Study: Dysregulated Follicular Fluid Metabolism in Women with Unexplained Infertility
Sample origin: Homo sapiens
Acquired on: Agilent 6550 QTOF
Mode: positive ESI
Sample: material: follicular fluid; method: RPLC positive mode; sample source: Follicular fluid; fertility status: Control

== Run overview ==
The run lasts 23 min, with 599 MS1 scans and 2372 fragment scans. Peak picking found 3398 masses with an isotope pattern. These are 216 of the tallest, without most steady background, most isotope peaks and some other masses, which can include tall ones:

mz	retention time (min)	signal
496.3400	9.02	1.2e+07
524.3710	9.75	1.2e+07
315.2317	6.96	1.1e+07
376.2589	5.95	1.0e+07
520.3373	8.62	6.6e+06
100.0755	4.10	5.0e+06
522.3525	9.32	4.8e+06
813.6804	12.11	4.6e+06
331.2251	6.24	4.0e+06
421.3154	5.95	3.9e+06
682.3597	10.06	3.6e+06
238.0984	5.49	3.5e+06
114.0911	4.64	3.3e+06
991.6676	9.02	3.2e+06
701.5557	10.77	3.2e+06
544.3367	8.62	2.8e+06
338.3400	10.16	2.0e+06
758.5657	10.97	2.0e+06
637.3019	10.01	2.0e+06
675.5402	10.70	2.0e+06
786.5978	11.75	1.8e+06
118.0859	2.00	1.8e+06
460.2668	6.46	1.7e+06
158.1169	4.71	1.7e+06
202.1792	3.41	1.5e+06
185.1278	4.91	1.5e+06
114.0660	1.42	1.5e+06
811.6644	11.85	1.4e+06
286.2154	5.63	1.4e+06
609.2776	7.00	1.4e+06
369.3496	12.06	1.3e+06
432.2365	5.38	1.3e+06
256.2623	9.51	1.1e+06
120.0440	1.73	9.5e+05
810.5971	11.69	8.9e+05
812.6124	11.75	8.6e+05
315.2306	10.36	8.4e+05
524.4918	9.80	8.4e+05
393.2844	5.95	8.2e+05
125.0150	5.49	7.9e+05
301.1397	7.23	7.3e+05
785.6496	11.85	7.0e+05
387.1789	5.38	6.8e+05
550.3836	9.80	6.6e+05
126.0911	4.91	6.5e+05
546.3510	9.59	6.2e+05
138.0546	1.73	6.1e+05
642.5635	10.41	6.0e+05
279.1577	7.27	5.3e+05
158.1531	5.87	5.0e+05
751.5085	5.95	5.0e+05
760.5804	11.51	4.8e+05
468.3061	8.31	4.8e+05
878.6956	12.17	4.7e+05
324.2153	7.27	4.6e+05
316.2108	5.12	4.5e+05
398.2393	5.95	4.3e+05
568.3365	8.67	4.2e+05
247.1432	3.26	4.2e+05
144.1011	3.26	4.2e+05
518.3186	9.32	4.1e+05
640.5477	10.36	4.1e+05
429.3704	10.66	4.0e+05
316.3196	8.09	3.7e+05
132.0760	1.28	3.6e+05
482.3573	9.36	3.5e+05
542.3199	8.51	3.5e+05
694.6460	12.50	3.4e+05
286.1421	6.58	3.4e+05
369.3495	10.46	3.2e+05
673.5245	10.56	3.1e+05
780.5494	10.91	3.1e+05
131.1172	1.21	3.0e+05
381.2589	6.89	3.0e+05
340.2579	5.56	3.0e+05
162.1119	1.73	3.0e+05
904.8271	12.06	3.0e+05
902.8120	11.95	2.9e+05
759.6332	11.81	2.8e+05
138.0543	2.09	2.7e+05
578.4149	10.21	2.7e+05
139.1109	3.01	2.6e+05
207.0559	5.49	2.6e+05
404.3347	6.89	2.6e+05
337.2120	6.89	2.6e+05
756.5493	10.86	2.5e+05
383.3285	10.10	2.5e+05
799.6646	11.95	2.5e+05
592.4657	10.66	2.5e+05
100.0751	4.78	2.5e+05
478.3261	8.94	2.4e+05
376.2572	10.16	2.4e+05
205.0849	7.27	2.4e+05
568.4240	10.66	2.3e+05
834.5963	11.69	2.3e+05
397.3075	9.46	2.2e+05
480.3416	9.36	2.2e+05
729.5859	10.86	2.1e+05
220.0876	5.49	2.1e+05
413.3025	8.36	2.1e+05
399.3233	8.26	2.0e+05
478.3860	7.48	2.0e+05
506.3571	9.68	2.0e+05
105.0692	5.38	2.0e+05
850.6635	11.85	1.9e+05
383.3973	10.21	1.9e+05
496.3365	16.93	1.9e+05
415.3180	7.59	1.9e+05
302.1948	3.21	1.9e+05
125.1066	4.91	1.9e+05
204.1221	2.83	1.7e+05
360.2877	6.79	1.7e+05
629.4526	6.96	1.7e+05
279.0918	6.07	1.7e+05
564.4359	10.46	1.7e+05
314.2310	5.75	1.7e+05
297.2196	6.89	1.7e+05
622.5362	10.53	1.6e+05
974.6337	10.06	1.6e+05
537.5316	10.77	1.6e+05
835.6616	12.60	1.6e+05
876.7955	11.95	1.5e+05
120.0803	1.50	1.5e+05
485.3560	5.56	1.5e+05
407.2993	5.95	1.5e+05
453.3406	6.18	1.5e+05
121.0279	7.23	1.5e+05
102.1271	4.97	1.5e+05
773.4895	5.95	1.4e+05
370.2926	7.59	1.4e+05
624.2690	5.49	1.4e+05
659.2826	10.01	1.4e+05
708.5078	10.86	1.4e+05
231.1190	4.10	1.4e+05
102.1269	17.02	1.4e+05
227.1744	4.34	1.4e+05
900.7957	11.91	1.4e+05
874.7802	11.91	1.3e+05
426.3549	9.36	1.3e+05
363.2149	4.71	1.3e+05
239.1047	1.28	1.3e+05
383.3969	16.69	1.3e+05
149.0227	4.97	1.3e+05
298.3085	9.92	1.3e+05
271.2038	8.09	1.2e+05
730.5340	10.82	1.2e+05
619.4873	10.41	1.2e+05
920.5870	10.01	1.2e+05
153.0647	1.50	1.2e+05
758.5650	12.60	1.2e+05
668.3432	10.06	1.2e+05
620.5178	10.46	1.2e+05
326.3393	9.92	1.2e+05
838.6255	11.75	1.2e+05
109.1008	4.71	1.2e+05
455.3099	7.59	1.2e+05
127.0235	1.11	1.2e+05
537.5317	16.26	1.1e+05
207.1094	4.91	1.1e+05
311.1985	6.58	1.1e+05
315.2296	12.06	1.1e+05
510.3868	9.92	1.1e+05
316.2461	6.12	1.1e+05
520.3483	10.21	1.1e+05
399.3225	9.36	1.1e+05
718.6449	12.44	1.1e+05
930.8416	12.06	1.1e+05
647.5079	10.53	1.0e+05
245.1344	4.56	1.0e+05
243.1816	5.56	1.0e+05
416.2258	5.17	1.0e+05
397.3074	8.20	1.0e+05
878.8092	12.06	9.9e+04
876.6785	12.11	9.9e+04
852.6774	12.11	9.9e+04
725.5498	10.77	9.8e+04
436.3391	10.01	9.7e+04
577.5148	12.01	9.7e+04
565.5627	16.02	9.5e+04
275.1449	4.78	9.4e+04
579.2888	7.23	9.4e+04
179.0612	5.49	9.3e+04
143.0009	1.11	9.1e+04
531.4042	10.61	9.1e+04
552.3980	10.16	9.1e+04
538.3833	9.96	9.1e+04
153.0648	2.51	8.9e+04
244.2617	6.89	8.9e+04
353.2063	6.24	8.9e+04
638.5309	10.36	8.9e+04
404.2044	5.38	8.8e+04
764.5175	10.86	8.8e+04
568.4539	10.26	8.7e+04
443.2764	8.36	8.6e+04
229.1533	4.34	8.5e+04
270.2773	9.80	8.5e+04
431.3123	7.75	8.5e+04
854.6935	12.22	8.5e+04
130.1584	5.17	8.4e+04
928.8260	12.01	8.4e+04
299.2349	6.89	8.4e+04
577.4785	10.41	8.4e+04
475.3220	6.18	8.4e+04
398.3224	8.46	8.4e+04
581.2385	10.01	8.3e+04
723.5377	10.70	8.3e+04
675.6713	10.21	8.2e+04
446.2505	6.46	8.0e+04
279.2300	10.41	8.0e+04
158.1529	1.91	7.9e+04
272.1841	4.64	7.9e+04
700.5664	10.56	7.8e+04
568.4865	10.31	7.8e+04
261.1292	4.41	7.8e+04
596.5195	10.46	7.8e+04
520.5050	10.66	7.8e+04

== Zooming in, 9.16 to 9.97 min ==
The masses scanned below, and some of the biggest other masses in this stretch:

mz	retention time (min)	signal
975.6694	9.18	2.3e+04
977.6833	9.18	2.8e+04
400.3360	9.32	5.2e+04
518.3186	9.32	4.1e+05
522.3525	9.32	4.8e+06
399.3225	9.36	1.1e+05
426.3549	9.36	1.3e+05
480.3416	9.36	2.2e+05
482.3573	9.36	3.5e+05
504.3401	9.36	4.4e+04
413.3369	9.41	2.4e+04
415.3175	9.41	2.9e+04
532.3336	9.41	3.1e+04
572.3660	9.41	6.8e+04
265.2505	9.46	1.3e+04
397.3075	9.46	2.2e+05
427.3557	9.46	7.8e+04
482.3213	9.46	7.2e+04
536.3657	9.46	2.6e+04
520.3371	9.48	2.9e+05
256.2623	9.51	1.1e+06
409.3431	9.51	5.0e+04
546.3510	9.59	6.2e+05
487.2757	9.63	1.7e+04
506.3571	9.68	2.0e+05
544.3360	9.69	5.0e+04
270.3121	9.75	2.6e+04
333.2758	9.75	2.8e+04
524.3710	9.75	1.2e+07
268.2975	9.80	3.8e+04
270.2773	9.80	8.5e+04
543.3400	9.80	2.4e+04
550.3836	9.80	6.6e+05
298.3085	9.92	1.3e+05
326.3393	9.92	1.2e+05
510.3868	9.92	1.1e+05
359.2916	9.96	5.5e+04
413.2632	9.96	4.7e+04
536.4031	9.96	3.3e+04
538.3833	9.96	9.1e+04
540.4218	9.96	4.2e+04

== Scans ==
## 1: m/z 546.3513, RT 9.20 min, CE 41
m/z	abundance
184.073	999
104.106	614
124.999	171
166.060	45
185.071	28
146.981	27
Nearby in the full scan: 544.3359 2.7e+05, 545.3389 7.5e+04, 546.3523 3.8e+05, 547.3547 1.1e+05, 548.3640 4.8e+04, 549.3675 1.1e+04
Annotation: Ion C28H53NO7P+, likely [M+H]+ of C28H52NO7P; structure open.
Peak assignments:
104.106 C5H14NO+
124.999 C2H6O4P+
184.073 C5H15NO4P+

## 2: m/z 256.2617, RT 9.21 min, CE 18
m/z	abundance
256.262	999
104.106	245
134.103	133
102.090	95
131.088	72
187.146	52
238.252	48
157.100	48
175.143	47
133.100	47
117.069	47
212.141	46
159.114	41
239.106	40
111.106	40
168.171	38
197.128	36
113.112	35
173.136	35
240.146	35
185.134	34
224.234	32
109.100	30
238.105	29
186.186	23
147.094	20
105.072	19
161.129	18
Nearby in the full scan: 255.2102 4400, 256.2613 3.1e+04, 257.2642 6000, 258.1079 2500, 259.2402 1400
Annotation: Tentative composition C16H34NO+. May be an in-source fragment.

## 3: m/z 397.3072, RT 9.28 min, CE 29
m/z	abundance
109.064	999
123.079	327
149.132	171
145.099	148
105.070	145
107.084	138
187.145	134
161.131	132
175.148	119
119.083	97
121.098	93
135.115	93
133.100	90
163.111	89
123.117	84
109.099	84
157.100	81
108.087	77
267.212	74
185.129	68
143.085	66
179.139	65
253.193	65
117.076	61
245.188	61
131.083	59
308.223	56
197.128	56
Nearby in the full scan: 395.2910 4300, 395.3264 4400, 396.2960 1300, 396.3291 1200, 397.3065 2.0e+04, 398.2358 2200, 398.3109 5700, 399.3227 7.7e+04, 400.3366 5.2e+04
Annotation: Tentative composition C27H41O2+.
Peak assignments:
105.070 C8H9+
107.084 C8H11+
109.064 C7H9O+
123.079 C8H11O+
123.117 C9H15+
133.100 C10H13+
135.115 C10H15+
143.085 C11H11+
149.132 C11H17+
157.100 C12H13+
161.131 C12H17+
163.111 C11H15O+
175.148 C13H19+
245.188 C17H25O+
253.193 C19H25+

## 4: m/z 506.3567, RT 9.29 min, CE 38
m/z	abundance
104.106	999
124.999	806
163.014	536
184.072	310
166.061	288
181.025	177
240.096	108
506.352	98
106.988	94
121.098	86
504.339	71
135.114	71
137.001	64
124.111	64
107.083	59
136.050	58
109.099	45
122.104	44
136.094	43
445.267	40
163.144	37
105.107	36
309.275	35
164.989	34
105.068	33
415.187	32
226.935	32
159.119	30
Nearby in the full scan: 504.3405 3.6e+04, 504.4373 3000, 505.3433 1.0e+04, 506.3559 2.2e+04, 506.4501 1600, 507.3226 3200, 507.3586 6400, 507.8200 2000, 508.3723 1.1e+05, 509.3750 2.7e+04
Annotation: A weak lead: LPC O-18:2, C26H52NO6P, [M+H]+.
Peak assignments:
104.106 C5H14NO+
106.988 C2H4O3P+
109.099 C8H13+
124.111 C8H14N+
124.999 C2H6O4P+
163.014 C5H8O4P+
166.061 C5H13NO3P+
181.025 C5H10O5P+
184.072 C5H15NO4P+
506.352 precursor

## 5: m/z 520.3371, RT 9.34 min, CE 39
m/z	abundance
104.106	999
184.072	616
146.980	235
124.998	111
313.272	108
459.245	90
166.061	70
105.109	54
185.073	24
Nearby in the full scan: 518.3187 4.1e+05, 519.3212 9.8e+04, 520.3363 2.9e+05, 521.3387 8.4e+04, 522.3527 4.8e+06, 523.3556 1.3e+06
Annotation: Ion C26H51NO7P+, likely [M+H]+ of C26H50NO7P; structure open. Likely class: Glycerophospholipids.
Peak assignments:
104.106 C5H14NO+
124.998 C2H6O4P+
166.061 C5H13NO3P+
184.072 C5H15NO4P+
313.272 C19H37O3+

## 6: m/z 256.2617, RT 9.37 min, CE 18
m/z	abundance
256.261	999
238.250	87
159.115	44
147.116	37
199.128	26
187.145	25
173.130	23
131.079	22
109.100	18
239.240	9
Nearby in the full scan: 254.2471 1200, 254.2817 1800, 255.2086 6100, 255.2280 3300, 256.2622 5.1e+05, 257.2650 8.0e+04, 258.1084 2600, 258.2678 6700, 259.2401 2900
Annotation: Ion formula C16H34NO+; adduct and structure open. May be an in-source fragment.

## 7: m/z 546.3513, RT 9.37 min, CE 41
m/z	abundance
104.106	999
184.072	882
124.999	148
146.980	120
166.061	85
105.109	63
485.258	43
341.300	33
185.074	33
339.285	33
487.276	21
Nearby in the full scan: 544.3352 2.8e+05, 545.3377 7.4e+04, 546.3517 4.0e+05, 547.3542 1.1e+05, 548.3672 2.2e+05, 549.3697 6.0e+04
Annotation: Ion C28H53NO7P+, likely [M+H]+ of C28H52NO7P; structure open. Likely class: Glycerophospholipids.
Peak assignments:
104.106 C5H14NO+
124.999 C2H6O4P+
166.061 C5H13NO3P+
184.072 C5H15NO4P+

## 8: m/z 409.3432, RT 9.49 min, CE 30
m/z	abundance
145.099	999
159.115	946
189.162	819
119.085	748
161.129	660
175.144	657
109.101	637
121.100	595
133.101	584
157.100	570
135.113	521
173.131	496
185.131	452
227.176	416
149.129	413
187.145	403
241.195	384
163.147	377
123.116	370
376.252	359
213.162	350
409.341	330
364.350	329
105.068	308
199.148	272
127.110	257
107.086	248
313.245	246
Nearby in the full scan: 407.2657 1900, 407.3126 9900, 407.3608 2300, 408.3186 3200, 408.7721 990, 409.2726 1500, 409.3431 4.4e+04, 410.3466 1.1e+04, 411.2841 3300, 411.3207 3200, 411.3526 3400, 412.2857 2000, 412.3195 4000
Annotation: Ion formula C29H45O+; adduct and structure open.

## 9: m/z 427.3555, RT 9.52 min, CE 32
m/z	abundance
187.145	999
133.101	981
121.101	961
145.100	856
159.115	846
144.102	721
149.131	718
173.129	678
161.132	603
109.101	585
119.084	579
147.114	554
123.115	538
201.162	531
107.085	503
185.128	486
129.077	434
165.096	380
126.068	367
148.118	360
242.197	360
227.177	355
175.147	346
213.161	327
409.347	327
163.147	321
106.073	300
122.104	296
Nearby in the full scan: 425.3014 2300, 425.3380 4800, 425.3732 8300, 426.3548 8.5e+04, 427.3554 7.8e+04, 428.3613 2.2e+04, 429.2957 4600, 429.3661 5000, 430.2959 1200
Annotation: Tentative composition C29H47O2+.

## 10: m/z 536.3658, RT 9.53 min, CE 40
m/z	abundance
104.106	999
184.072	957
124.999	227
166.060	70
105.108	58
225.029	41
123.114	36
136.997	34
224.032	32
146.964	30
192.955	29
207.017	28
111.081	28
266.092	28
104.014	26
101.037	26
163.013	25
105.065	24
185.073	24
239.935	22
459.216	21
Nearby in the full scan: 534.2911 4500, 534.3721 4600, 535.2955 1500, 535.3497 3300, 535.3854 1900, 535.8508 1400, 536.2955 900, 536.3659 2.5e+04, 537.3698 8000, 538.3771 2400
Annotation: lysophosphatidylcholine; LPC 19:1; C27H54NO7P; [M+H]+. Double-bond position and branching are not determined.
Peak assignments:
104.106 C5H14NO+
124.999 C2H6O4P+
184.072 C5H15NO4P+
225.029 C10H10O4P+

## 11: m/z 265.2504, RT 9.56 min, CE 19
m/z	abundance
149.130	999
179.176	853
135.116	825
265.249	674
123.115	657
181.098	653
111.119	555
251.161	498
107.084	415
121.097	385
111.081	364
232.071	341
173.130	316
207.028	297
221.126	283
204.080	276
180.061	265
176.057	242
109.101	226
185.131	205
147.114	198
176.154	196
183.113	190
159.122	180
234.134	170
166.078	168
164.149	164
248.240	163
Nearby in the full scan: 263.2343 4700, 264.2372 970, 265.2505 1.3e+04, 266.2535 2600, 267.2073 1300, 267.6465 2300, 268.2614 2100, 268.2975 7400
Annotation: Tentative composition C18H33O+. Much of the strong signal is not assigned to this ion.

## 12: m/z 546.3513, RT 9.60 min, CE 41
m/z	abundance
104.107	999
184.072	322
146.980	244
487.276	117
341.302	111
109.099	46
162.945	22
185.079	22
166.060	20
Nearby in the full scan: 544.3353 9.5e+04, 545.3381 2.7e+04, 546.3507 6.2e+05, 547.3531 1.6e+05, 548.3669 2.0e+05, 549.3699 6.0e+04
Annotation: Tentative composition C26H54NNaO7P+. Likely class: Glycerophospholipids.
Peak assignments:
104.107 C5H14NO+
146.980 C2H5NaO4P+
341.302 C21H41O3+
487.276 C23H45NaO7P+ (C3H9N lost)

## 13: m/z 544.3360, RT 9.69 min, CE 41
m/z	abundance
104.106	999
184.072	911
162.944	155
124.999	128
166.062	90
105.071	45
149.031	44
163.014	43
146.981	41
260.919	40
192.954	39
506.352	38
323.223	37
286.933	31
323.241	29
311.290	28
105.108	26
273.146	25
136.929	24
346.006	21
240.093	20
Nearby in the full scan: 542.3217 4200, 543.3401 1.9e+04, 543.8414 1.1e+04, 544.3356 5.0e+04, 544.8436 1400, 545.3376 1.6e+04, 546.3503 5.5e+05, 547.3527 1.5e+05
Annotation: Ion formula C26H52NNaO7P+; adduct and structure open. Likely class: Glycerophospholipids. This ion alone may not settle the call.
Peak assignments:
104.106 C5H14NO+
146.981 C2H5NaO4P+

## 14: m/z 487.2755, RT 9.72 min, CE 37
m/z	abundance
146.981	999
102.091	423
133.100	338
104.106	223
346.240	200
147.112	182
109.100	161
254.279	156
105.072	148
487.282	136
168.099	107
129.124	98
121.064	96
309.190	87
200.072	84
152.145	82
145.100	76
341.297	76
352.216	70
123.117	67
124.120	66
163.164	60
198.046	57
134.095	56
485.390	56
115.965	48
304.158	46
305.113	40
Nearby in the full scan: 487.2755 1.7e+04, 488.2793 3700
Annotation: Elutes with scan 12, whose fragments include this mass, so it may be a piece formed before the scan. Without that clue: Small ions: 145.100 C11H13+, 134.095 C9H12N+, 133.100 C10H13+, 121.064 C8H9O+, 109.100 C8H13+, 104.106 C5H14NO+, 102.091 C5H12NO+.

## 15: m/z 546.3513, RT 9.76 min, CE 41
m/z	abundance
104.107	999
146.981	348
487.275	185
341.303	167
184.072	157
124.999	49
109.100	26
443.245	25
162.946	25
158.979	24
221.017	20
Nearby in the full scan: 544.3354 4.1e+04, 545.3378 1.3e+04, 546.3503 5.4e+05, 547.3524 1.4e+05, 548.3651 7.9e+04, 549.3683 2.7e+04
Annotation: LPC 18:0, C26H54NO7P, [M+Na]+ (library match). Branching and the place of the chain on the backbone are not determined.
Peak assignments:
104.107 C5H14NO+
109.100 C8H13+
146.981 C2H5NaO4P+
341.303 C21H41O3+
487.275 C23H45NaO7P+ (C3H9N lost)

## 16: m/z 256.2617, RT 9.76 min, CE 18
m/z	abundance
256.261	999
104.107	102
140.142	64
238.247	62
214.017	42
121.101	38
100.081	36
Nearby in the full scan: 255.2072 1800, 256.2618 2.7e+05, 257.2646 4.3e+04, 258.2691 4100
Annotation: Ion formula C16H34NO+; adduct and structure open.
Peak assignments:
104.107 C5H14NO+
121.101 C9H13+
140.142 C9H18N+
256.261 precursor
Ranked candidates for C16H33NO [M+H]+:
0.13 CC(C)CCC(C)NCC1(O)CCC(C)(C)CC1
0.04 3-amino-2,4-dibutyl-2,4-diethylcyclobutan-1-ol, CCCCC1(CC)C(N)C(CC)(CCCC)C1O
0.83 not listed

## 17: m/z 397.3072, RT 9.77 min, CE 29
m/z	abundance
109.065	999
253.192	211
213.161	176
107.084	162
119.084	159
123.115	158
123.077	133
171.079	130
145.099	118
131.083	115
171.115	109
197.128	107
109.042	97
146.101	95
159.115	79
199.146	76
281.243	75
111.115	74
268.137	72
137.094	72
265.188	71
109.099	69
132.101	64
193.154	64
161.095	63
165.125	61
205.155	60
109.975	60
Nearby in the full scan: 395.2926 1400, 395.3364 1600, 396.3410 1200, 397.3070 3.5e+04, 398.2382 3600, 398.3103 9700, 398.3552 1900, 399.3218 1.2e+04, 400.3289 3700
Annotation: Tentative composition C27H41O2+.
Peak assignments:
107.084 C8H11+
109.065 C7H9O+
119.084 C9H11+
123.115 C9H15+
145.099 C11H13+
159.115 C12H15+
161.095 C11H13O+
171.079 C12H11O+
171.115 C13H15+
199.146 C15H19+

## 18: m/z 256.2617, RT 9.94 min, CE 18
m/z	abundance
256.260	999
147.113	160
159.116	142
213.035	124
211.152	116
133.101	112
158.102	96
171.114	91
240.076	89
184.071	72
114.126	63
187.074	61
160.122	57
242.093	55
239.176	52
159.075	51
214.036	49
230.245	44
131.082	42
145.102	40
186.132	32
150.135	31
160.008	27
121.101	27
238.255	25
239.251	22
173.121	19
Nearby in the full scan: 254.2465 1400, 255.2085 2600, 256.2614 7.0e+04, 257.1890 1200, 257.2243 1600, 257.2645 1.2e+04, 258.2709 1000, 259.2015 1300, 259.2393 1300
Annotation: Unassigned.

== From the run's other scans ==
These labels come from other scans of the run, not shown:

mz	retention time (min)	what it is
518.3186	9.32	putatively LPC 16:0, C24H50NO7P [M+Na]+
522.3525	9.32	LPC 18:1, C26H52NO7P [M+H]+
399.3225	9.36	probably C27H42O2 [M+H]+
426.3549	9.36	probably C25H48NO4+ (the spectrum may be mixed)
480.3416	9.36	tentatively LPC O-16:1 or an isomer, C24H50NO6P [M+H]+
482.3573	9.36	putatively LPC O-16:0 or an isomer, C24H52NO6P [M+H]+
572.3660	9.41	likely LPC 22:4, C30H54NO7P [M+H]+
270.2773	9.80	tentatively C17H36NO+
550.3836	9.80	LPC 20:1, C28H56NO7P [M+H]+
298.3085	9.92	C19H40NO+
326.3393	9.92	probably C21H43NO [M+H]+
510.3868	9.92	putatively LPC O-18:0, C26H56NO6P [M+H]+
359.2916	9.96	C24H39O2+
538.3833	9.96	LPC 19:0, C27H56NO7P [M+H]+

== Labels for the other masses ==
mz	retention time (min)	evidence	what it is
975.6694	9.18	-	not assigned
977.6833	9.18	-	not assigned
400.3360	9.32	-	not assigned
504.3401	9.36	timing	probably [M+Na]+ of the molecule that gives 482.3573 (putatively LPC O-16:0 or an isomer)
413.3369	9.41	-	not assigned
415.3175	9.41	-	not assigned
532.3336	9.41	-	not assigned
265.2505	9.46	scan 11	tentatively C18H33O+ (the spectrum may be mixed)
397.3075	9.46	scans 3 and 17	tentatively C27H41O2+
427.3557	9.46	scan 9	tentatively C29H47O2+
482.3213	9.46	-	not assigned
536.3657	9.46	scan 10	LPC 19:1, C27H54NO7P [M+H]+
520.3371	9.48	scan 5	probably C26H50NO7P [M+H]+
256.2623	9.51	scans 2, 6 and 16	tentatively C16H34NO+
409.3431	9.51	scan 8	probably C29H45O+
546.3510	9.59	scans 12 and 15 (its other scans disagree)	putatively LPC 18:0, C26H54NO7P [M+Na]+
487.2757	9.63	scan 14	not assigned
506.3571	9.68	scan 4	tentatively LPC O-18:2, C26H52NO6P [M+H]+
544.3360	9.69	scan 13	probably C26H52NNaO7P+
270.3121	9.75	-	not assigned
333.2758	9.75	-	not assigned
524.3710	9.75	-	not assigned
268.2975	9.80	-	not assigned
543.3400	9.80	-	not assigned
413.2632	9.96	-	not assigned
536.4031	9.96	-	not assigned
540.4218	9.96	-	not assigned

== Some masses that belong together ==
- At 9.36 min, 2 masses probably come from one molecule, putatively LPC O-16:0 or an isomer (C24H52NO6P): 482.3573 [M+H]+ and 504.3401 [M+Na]+.